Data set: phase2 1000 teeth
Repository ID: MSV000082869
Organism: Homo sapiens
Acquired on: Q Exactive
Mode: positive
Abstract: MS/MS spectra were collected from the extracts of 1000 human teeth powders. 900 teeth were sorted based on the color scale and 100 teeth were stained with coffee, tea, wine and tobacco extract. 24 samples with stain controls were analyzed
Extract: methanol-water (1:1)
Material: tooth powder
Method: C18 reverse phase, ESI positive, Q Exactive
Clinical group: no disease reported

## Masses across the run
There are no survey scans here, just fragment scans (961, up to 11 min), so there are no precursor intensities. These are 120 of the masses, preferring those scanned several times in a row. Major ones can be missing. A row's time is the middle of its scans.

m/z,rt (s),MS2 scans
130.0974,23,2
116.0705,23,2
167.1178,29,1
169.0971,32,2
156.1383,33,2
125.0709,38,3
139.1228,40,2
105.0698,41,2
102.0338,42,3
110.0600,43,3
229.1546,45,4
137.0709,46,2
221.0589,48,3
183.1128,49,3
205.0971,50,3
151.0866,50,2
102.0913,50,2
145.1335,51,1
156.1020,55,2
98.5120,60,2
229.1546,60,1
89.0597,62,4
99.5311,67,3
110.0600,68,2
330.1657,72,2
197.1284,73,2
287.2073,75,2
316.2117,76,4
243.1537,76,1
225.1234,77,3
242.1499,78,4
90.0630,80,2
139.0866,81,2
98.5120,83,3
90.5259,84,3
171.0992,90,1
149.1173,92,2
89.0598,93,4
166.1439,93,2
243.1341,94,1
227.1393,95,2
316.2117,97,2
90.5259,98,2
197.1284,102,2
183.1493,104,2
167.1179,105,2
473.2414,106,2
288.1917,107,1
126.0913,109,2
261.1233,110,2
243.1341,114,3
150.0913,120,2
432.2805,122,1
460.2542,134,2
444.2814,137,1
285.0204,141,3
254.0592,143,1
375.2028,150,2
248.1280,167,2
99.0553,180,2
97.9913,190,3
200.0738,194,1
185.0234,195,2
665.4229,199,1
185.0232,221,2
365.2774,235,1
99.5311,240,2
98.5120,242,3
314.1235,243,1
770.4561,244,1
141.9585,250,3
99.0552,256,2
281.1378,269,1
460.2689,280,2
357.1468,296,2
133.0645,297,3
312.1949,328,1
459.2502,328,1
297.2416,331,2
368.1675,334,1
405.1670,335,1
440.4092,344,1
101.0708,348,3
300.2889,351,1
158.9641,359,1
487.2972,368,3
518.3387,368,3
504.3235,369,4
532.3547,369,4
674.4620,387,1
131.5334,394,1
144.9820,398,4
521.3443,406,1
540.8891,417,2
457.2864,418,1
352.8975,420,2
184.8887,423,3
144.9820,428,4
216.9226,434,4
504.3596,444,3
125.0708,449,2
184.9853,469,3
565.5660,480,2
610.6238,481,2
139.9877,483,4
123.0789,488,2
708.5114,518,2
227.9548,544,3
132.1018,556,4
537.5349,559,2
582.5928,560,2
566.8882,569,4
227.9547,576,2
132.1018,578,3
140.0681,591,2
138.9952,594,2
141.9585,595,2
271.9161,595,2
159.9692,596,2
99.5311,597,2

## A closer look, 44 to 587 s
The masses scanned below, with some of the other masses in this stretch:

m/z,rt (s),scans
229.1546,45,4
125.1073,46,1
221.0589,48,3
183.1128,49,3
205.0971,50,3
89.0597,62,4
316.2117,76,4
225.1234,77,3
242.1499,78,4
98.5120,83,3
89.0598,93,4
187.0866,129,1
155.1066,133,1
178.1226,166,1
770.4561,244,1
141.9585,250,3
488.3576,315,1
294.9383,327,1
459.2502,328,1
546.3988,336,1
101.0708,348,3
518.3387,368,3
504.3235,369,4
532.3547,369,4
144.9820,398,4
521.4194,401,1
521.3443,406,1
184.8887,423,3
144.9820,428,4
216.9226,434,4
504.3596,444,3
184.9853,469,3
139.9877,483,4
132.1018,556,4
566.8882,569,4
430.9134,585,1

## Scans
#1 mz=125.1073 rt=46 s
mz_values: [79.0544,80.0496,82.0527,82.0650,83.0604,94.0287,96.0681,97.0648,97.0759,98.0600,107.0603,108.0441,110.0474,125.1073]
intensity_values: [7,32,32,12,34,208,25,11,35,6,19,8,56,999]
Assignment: The ion is C7H13N2+.

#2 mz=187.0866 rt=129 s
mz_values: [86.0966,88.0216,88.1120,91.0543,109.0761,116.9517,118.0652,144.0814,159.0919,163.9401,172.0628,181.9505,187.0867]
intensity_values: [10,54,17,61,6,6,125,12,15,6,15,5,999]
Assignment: Likely formula C11H10N2O ([M+H]+, ion C11H11N2O+).
Ranked candidates for C11H10N2O [M+H]+: 4-benzylidene-2-methyl-1H-imidazol-5-one, CC1=NC(=Cc2ccccc2)C(=O)N1: 0.42; 2-methyl-3H-cycloocta[d]pyrimidin-4-one, Cc1nc2c(c(=O)[nH]1)C=CC=CC=C2: 0.04; not listed: 0.54
Peak assignments: 187.0867 = precursor; 172.0628 = C10H8N2O+•; 159.0919 = C10H11N2+ loss of CO; 144.0814 = C10H10N+ loss of HNCO; 118.0652 = C8H8N+ loss of C3H3NO; 91.0543 = C7H7+ loss of C4H4N2O

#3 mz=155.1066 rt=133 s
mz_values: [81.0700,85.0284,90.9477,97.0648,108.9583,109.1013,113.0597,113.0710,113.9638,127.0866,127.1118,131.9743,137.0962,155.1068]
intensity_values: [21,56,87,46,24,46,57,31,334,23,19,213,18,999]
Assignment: Best ion formula, uncertain: C9H15O2+.

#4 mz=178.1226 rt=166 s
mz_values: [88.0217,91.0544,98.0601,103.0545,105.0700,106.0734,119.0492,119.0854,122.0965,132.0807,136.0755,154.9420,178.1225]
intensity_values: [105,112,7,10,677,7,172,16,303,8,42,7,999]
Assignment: Likely N-Phenethylpropionamide, CCC(=O)NCCc1ccccc1 (C11H15NO, [M+H]+).
Ranked candidates for C11H15NO [M+H]+: N-Phenethylpropionamide, CCC(=O)NCCc1ccccc1: 0.76; not listed: 0.24
Peak assignments: 178.1225 = precursor; 136.0755 = C8H10NO+ loss of C3H6; 122.0965 = C8H12N+ (piece *NCCc1ccccc1); 119.0492 = C8H7O+ loss of C3H9N; 105.0700 = C8H9+ (piece *CCc1ccccc1); 91.0544 = C7H7+ benzyl/tropylium

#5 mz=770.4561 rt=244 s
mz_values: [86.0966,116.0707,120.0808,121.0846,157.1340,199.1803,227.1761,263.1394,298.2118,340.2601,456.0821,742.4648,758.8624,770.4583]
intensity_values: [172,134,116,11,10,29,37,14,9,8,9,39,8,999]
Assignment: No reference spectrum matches. No formula scored well. Low-mass fragments fit 157.1340 C8H17N2O+, 120.0808 C8H10N+, 116.0707 C5H10NO2+, 86.0966 C5H12N+. Possible markers: 120.0808 (phenylalanine immonium), 86.0966 (leucine or isoleucine immonium).

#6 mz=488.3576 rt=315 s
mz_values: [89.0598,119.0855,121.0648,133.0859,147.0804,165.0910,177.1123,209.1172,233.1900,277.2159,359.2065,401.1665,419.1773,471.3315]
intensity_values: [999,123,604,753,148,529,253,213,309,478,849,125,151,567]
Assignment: Likely CC(C)(C)CC(C)(C)c1ccc(OCCOCCOCCOCCOCCOCCO)cc1 (C26H46O7, [M+NH4]+).
Ranked candidates for C26H46O7 [M+NH4]+: CC(C)(C)CC(C)(C)c1ccc(OCCOCCOCCOCCOCCOCCO)cc1: 0.77; not listed: 0.23
Peak assignments: 471.3315 = C26H47O7+ loss of NH3; 359.2065 = C18H31O7+ (piece *c1ccc(OCCOCCOCCOCCOCCOCCO)cc1); 233.1900 = C16H25O+ (piece *CCOc1ccc(C(C)(C)CC(C)(C)C)cc1); 209.1172 = C12H17O3+; 165.0910 = C10H13O2+; 147.0804 = C10H11O+; 121.0648 = C8H9O+; 119.0855 = C9H11+

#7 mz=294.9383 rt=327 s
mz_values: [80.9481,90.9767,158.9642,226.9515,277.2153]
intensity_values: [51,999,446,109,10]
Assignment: Likely salt cluster ion.

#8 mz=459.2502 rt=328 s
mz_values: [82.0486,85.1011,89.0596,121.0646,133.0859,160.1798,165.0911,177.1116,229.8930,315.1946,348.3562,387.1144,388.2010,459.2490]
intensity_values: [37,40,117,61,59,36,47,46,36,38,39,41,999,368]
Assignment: Best ion formula, uncertain: C30H35O4+. This scan alone may not settle the call.

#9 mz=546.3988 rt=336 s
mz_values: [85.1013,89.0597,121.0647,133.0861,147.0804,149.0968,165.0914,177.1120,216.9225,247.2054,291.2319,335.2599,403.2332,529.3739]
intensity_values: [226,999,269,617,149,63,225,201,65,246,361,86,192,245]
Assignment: Tentatively CCCCCCCCCc1ccc(OCCOCCOCCOCCOCCOCCOCCO)cc1 or a related isomer (C29H52O8, [M+NH4]+).
Ranked candidates for C29H52O8 [M+NH4]+: CCCCCCCCCc1ccc(OCCOCCOCCOCCOCCOCCOCCO)cc1: 0.22; CCCCCCC(C)(C)c1ccc(OCCOCCOCCOCCOCCOCCOCCO)cc1: 0.18; not listed: 0.60
Peak assignments: 529.3739 = C29H53O8+ loss of NH3; 403.2332 = C20H35O8+; 291.2319 = C19H31O2+; 247.2054 = C17H27O+; 165.0914 = C10H13O2+; 149.0968 = C10H13O+; 147.0804 = C10H11O+; 121.0647 = C8H9O+; 85.1013 = C6H13+

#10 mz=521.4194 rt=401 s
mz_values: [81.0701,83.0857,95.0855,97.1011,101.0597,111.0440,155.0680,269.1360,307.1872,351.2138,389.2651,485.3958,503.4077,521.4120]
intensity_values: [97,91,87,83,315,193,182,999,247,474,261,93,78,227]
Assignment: Best ion formula, uncertain: C32H57O5+. This scan alone may not settle the call.

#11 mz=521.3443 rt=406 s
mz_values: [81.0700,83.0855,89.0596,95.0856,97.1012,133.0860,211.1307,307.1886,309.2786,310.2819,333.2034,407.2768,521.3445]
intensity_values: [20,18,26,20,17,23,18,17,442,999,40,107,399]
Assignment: Best ion formula, uncertain: C28H50NaO7+. This ion alone may not settle the call.

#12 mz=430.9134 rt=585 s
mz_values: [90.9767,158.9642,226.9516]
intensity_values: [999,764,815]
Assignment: Likely salt cluster ion.

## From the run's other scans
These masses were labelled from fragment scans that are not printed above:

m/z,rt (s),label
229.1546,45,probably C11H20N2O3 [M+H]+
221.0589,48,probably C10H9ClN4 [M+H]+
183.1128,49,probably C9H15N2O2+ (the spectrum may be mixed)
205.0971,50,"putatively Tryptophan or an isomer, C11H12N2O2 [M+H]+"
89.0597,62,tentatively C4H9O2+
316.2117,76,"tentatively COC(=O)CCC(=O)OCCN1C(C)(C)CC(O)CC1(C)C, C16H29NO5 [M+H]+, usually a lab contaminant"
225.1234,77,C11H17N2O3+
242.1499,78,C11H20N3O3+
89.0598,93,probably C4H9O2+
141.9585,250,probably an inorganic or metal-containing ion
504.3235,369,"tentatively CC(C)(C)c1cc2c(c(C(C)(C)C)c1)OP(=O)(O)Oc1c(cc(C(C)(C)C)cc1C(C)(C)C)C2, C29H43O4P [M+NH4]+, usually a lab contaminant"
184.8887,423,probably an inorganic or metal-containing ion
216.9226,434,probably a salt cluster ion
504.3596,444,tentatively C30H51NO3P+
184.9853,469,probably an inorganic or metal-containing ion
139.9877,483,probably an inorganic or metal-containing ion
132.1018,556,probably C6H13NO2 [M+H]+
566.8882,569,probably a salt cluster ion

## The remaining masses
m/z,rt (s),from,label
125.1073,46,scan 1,probably C7H13N2+
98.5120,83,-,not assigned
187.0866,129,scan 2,probably C11H10N2O [M+H]+
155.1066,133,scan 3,tentatively C9H15O2+
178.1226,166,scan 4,"likely N-Phenethylpropionamide, C11H15NO [M+H]+"
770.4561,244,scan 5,not assigned
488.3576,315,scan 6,"likely CC(C)(C)CC(C)(C)c1ccc(OCCOCCOCCOCCOCCOCCO)cc1, C26H46O7 [M+NH4]+, usually a lab contaminant"
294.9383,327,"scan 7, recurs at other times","probably a salt cluster ion (perhaps background, or a peak's tail)"
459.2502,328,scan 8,tentatively C30H35O4+
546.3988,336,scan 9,"tentatively CCCCCCCCCc1ccc(OCCOCCOCCOCCOCCOCCOCCO)cc1 or an isomer, C29H52O8 [M+NH4]+, usually a lab contaminant"
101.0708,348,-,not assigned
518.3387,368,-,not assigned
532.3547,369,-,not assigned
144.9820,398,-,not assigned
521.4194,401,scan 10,tentatively C32H57O5+
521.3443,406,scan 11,tentatively C28H50NaO7+
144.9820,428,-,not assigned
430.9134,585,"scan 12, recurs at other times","probably a salt cluster ion (perhaps background, or a peak's tail)"